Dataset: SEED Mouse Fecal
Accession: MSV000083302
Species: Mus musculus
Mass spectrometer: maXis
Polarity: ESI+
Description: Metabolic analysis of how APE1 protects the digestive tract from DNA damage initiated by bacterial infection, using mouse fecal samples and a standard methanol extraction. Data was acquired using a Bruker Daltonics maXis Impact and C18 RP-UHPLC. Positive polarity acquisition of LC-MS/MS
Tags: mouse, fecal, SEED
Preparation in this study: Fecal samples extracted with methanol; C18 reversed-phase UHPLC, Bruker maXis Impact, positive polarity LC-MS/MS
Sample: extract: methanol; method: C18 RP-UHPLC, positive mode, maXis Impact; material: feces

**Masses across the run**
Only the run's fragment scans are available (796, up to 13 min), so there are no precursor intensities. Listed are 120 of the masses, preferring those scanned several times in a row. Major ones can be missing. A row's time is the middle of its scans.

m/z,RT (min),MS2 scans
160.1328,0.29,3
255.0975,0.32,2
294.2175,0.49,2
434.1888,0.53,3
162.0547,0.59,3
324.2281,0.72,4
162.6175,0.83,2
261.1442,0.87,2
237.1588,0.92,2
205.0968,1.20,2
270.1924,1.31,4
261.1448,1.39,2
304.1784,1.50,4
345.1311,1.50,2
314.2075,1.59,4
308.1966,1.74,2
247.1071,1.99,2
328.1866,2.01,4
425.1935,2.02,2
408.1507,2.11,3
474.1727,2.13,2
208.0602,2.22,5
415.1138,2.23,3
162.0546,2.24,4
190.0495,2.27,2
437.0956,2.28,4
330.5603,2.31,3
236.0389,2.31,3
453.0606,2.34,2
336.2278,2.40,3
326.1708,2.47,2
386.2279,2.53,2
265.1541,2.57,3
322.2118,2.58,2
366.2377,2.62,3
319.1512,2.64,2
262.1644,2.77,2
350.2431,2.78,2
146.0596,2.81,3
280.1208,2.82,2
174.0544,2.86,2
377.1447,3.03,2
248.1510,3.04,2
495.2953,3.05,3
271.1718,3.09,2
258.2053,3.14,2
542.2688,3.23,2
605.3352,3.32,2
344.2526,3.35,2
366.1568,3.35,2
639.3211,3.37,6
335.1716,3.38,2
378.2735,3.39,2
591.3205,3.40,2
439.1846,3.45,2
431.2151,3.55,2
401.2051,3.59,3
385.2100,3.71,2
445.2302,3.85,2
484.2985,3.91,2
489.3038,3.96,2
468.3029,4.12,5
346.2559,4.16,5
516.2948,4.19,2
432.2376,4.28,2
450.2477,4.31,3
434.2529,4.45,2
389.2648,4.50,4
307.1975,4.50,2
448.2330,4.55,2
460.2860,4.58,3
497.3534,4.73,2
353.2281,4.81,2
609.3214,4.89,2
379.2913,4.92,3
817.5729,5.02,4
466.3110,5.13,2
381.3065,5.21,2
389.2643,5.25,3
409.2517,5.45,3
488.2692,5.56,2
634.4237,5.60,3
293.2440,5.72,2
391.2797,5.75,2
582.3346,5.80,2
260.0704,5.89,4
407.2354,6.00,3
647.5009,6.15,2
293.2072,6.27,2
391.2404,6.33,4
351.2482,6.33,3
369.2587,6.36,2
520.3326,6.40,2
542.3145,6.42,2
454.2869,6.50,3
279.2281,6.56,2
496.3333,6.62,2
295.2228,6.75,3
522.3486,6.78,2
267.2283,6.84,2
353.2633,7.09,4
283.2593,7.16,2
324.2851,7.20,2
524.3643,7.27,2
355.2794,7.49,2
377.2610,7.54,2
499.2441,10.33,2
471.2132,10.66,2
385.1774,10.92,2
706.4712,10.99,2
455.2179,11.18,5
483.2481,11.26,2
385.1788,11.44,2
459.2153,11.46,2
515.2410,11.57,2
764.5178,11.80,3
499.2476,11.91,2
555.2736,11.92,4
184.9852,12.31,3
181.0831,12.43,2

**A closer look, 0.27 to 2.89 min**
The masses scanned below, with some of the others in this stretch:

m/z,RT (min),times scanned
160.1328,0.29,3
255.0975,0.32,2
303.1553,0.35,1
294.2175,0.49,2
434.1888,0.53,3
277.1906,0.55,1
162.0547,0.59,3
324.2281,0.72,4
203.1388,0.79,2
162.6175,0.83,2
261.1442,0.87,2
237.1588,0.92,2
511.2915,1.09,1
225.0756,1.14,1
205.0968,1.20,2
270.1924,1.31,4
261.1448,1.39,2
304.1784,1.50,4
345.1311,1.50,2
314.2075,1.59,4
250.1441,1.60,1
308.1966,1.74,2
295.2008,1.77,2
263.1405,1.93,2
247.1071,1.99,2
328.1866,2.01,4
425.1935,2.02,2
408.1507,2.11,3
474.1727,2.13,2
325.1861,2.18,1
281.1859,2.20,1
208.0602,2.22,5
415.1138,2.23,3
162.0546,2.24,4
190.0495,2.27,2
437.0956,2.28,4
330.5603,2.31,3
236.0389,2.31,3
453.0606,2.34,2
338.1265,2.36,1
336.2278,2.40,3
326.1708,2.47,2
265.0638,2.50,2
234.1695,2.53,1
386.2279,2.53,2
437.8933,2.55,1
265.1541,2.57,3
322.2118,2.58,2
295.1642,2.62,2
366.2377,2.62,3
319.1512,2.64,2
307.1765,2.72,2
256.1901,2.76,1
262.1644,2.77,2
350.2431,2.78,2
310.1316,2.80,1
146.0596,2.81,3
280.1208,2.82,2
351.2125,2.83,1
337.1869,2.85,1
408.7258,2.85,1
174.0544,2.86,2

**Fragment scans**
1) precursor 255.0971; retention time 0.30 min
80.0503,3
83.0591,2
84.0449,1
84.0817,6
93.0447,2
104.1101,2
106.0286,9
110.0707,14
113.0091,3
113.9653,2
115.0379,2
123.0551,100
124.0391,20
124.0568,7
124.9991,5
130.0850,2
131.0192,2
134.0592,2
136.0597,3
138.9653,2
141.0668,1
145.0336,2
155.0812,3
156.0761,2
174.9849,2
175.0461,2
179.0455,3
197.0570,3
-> Precursor loses C5H8O4 to 123.0551. Likely Nicotinamide riboside, NC(=O)c1ccc[n+](C2OC(CO)C(O)C2O)c1 (C11H15N2O5, [M]+). (p = 0.78).
Candidates for C11H15N2O5 [M]+, with the chance of each: Nicotinamide riboside, NC(=O)c1ccc[n+](C2OC(CO)C(O)C2O)c1: 0.78; none of these: 0.22

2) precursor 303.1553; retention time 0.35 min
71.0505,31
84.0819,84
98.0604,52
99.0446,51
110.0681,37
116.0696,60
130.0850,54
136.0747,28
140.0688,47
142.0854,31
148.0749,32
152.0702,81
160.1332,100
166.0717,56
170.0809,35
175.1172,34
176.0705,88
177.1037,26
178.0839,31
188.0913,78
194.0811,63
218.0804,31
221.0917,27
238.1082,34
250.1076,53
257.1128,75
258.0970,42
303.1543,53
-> Precursor loses C2H7N to 258.0970, C2H6O to 257.1128. [M+H]+ of C13H22N2O6; best candidate, uncertain: Mycosporine glutaminol, COC1=C(NC(CO)CCC(N)=O)CC(O)(CO)CC1=O. This scan alone may not settle the call. (p = 0.52).
Candidates for C13H22N2O6 [M+H]+, with the chance of each: Mycosporine glutaminol, COC1=C(NC(CO)CCC(N)=O)CC(O)(CO)CC1=O: 0.52; Mycosporine-ornithine, COC1=C(NCCCC(N)C(=O)O)CC(O)(CO)CC1=O: 0.05; none of these: 0.43

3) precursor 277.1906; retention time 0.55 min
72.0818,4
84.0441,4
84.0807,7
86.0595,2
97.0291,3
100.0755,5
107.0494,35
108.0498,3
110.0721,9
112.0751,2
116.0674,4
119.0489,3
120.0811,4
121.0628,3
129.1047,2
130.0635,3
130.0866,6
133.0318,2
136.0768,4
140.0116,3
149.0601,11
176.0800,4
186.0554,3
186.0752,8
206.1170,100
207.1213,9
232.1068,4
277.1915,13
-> Assigned ions: 206.1170 C12H16NO2+, 149.0601 C9H9O2+, 107.0494 C7H7O+. Likely formula C16H24N2O2 ([M+H]+, ion C16H25N2O2+). (p = 0.85).
Candidates for C16H24N2O2 [M+H]+, with the chance of each: O=C(CCc1ccc(O)cc1)NCCCN1CCCC1 (in silico): 0.21; none of these: 0.79

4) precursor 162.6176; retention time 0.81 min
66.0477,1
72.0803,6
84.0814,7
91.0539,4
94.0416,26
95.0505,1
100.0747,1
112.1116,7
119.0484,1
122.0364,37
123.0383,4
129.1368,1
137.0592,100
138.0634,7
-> No formula scored well. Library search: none.

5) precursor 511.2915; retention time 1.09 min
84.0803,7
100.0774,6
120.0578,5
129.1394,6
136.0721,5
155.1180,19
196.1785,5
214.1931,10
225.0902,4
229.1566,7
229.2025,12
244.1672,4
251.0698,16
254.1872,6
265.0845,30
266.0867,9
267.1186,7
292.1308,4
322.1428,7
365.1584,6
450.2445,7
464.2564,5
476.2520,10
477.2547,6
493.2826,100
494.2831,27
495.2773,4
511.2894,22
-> Small ions: 155.1180 C8H15N2O+, 84.0803 C5H10N+. No formula scored well. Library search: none.

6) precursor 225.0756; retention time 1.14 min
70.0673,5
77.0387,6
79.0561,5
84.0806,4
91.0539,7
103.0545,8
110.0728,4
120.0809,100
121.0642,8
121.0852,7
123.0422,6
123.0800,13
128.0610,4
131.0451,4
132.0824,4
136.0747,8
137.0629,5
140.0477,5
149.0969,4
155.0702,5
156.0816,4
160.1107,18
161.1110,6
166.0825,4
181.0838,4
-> Small ions: 160.1107 C11H14N+, 120.0809 C8H10N+, 103.0545 C8H7+, 91.0539 C7H7+, 77.0387 C6H5+. No formula scored well. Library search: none.

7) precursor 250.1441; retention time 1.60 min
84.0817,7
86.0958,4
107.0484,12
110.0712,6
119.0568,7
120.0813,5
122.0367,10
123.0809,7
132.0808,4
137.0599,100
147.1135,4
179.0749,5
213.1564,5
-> Small ions: 137.0599 C8H9O2+, 123.0809 C8H11O+, 120.0813 C8H10N+. Candidate ion formulas, none certain: C14H20NO3+ 0.76. If right, neutral C14H19NO3, [M+H]+. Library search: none.

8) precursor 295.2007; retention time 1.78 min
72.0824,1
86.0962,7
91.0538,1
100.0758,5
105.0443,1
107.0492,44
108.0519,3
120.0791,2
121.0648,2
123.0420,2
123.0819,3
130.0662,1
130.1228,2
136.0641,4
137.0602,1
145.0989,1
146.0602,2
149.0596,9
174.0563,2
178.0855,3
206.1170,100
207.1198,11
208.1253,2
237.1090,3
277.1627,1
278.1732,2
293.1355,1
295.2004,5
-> Assigned product ions: 206.1170 C12H16NO2+, 149.0596 C9H9O2+, 107.0492 C7H7O+, 86.0962 C5H12N+. Best ion formula, uncertain: C16H27N2O3+. (p = 0.59).
Candidates for C16H26N2O3 [M+H]+, with the chance of each: O=C(CCc1ccc(O)cc1)NCCCNCCCCO (in silico): 0.18; none of these: 0.82

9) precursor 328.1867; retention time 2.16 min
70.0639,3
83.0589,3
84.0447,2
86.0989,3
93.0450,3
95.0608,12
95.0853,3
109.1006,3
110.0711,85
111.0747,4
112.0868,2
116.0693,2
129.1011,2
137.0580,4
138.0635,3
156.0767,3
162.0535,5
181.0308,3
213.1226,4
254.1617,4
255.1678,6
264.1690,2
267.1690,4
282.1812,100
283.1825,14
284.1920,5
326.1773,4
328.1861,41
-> Fragments: 282.1812 C14H24N3O3+, 110.0711 C5H8N3+, 95.0608 C5H7N2+. Level 3: related to the [M+H]+ ion of a known compound, CCCCCCCCC(=O)NC(Cc1c[nH]cn1)C(=O)O, with +O2 (+31.9898 Da). (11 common, 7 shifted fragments) Ion C15H26N3O5+, neutral C15H25N3O5. The formula is firmer than the structure.

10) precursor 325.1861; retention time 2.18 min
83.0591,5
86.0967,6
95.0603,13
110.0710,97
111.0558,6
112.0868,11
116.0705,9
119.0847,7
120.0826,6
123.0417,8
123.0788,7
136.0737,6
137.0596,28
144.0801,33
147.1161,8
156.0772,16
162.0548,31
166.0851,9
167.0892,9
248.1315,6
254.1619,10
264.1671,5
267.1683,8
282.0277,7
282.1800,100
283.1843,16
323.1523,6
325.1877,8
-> Precursor loses HNCO to 282.1800. Best ion formula, uncertain: C15H25N4O4+. This ion alone may not settle the call. (p = 0.86)

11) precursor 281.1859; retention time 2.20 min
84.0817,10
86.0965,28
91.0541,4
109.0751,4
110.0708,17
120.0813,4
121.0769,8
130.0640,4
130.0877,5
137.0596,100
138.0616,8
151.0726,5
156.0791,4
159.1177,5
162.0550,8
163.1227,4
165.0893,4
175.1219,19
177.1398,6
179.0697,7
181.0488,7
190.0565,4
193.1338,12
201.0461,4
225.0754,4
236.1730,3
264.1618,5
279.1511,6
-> Likely formula C15H24N2O3 ([M+H]+, ion C15H25N2O3+). This scan alone may not settle the call. (p = 0.83)

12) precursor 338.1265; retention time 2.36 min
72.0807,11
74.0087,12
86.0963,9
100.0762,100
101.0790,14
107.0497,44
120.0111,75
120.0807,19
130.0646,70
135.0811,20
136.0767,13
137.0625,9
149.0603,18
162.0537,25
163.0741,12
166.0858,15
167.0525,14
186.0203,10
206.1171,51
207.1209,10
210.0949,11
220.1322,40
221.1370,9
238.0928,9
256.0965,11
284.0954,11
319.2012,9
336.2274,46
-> Precursor loses 3 H2O to 284.0954. Small ions: 130.0646 C9H8N+, 120.0807 C8H10N+, 100.0762 C5H10NO+, 86.0963 C5H12N+, 72.0807 C4H10N+. No formula scored well. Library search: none.

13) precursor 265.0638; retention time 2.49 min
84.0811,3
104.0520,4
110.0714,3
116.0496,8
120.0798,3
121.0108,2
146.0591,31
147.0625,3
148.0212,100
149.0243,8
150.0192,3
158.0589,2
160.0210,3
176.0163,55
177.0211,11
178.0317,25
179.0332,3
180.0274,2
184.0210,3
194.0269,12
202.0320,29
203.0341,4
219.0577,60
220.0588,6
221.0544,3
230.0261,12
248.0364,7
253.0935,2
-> Fragment formulas: 219.0577 C11H11N2OS+, 148.0212 C8H6NS+. Likely formula C12H12N2O3S ([M+H]+, ion C12H13N2O3S+). (p = 0.98).
Candidates for C12H12N2O3S [M+H]+, with the chance of each: NC(CSc1cc(O)cc2cccnc12)C(=O)O (in silico): 0.08; NC(CSc1cc[n+]([O-])c2ccccc12)C(=O)O: 0.04; NC(CSc1[nH]c2ccccc2c1C=O)C(=O)O (in silico): 0.03; none of these: 0.85

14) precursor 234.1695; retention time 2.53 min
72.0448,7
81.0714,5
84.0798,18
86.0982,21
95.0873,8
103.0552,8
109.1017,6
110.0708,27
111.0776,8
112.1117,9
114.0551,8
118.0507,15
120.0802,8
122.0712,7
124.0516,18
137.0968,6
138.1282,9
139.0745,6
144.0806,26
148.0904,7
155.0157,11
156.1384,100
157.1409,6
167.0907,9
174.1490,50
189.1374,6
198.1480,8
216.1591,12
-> Assigned product ions: 216.1591 C11H22NO3+, 174.1490 C9H20NO2+, 156.1384 C9H18NO+, 84.0798 C5H10N+. The ion is C11H24NO4+. (p = 0.96)

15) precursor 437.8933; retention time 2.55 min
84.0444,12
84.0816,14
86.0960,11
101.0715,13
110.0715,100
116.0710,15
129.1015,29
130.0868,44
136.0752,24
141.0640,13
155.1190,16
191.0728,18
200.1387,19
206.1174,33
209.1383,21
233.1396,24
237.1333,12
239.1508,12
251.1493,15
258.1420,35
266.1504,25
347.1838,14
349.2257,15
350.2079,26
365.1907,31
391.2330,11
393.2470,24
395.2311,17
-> Small ions: 116.0710 C5H10NO2+, 101.0715 C4H9N2O+, 86.0960 C5H12N+, 84.0444 C4H6NO+. No formula scored well. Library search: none.

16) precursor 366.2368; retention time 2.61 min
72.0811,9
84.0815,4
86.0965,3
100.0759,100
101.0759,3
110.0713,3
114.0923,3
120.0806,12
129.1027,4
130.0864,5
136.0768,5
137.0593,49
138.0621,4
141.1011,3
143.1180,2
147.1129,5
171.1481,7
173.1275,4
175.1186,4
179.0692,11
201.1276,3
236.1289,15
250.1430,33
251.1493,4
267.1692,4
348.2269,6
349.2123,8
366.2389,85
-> Likely formula C19H31N3O4 ([M+H]+, ion C19H32N3O4+). (p = 0.87).
Candidates for C19H31N3O4 [M+H]+, with the chance of each: COc1cc(CCC(=O)NCCCCNCCCNC(C)=O)ccc1O (in silico): 0.19; none of these: 0.81

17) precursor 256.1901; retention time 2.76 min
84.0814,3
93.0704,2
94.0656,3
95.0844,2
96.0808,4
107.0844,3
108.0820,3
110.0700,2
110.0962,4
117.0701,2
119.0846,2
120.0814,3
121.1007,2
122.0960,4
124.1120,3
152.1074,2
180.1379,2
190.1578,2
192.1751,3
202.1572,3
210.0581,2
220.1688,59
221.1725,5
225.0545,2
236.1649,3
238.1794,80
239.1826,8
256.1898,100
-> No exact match. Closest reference: delta-Undecalactone, CCCCCCC1CCCC(=O)O1 ([M+H]+ 185.1536), shifted by +71.0371 (+C3H5NO). 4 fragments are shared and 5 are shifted. So [M+H]+ of C14H25NO3. The scaffold is a hypothesis.

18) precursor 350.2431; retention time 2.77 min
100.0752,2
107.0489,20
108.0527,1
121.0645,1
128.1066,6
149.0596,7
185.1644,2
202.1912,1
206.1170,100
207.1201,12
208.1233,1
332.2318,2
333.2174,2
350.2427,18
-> Fragment formulas: 206.1170 C12H16NO2+, 149.0596 C9H9O2+, 128.1066 C7H14NO+, 107.0489 C7H7O+. Likely formula C19H31N3O3 ([M+H]+, ion C19H32N3O3+). (p = 0.75).
Candidates for C19H31N3O3 [M+H]+, with the chance of each: CCC(=O)NCCCCNCCCNC(=O)CCc1ccc(O)cc1 (in silico): 0.17; none of these: 0.83

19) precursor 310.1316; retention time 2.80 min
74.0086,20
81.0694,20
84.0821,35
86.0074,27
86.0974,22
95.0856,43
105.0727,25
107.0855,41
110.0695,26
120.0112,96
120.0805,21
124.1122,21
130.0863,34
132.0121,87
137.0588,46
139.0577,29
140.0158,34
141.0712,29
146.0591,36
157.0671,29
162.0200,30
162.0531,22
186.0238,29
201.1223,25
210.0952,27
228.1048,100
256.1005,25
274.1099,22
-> Precursor loses 2 H2O to 274.1099, 3 H2O to 256.1005. Small ions: 130.0863 C6H12NO2+, 124.1122 C8H14N+, 120.0805 C8H10N+, 107.0855 C8H11+, 95.0856 C7H11+. No formula scored well. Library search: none.

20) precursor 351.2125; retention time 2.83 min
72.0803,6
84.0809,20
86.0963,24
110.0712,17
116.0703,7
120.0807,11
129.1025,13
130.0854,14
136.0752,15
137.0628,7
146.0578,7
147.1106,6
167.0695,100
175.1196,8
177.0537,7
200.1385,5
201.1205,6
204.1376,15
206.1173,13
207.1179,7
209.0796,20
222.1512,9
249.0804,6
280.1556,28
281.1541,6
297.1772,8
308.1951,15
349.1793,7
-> Small ions: 129.1025 C6H13N2O+, 120.0807 C8H10N+, 116.0703 C5H10NO2+, 86.0963 C5H12N+, 84.0809 C5H10N+. No formula scored well. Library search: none.

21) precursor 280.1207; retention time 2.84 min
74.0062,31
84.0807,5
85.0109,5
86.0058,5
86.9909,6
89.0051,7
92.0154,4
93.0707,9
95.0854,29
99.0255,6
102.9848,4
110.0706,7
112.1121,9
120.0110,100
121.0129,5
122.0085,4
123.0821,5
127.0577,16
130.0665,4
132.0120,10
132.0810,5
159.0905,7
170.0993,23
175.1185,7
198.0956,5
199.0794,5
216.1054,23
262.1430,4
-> Likely formula C11H21NO5S ([M+H]+, ion C11H22NO5S+). (p = 0.95).
Candidates for C11H21NO5S [M+H]+, with the chance of each: CCCCCC(O)C(SCC(N)C(=O)O)C(=O)O (in silico): 0.20; none of these: 0.80

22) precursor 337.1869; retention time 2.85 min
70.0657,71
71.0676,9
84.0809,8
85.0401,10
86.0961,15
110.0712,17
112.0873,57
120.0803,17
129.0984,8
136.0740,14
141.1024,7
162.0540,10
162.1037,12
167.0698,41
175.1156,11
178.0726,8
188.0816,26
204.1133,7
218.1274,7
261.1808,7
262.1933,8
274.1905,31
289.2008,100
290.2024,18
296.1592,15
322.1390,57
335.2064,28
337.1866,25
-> Reads as calcium adduct ion (CaC18H33OS+). (p = 0.51)

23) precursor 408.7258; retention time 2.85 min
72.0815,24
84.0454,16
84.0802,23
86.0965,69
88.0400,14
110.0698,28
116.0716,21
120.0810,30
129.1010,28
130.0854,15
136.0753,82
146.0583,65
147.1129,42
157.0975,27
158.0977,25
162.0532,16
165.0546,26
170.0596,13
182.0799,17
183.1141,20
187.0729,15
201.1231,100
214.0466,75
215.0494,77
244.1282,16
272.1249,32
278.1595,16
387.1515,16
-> Small ions: 120.0810 C8H10N+, 86.0965 C5H12N+, 84.0802 C5H10N+. No formula scored well. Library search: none.

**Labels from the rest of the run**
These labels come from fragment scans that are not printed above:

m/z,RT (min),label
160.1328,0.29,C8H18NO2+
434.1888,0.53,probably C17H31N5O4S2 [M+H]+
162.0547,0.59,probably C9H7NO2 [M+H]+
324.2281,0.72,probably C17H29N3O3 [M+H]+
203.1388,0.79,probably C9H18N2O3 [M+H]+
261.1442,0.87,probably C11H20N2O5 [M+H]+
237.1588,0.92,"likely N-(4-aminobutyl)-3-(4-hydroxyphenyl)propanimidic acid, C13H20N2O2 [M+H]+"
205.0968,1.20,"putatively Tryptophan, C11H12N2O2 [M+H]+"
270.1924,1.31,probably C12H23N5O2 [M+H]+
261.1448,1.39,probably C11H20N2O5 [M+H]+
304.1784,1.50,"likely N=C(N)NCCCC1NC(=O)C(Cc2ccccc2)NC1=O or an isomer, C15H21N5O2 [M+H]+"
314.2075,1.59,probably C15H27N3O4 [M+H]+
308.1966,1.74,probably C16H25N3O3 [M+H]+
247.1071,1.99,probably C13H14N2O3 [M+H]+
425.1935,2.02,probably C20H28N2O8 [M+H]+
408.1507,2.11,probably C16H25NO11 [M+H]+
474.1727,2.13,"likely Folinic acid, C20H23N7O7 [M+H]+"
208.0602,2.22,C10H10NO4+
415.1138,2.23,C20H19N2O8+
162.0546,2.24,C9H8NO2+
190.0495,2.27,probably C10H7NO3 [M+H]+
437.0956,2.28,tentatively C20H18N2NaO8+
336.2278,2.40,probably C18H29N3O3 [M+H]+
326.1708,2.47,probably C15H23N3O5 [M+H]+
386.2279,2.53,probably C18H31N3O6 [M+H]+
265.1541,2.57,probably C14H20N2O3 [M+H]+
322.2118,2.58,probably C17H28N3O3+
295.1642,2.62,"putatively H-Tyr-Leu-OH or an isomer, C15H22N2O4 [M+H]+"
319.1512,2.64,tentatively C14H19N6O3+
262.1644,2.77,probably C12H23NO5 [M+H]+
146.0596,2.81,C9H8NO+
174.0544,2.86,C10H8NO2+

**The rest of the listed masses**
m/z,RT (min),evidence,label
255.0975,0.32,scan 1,"likely Nicotinamide riboside, C11H15N2O5 [M]+"
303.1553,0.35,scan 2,"tentatively Mycosporine glutaminol, C13H22N2O6 [M+H]+"
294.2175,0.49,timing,probably [M+NH4]+ of the molecule that gives 277.1906 (C16H24N2O2)
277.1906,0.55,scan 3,probably C16H24N2O2 [M+H]+
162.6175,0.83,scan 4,unknown
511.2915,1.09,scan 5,unknown
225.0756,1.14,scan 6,unknown
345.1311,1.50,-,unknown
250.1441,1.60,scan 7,unknown
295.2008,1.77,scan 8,tentatively C16H27N2O3+
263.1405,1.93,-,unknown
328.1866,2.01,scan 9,probably C15H25N3O5 [M+H]+
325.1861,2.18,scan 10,tentatively C15H25N4O4+
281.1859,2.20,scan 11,probably C15H24N2O3 [M+H]+
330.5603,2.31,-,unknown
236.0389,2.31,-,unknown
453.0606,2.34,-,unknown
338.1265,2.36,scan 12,unknown
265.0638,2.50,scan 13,probably C12H12N2O3S [M+H]+
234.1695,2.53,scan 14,C11H24NO4+
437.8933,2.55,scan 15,unknown
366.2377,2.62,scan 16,probably C19H31N3O4 [M+H]+
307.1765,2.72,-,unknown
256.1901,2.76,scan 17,probably C14H25NO3 [M+H]+
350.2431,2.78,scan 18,probably C19H31N3O3 [M+H]+
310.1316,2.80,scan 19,unknown
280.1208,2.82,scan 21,probably C11H21NO5S [M+H]+
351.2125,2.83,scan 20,unknown
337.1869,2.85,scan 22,probably a calcium adduct ion
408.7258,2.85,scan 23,unknown

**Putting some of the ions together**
- At 0.55 min, 2 masses probably come from one molecule, C16H24N2O2: 277.1906 [M+H]+ and 294.2175 [M+NH4]+.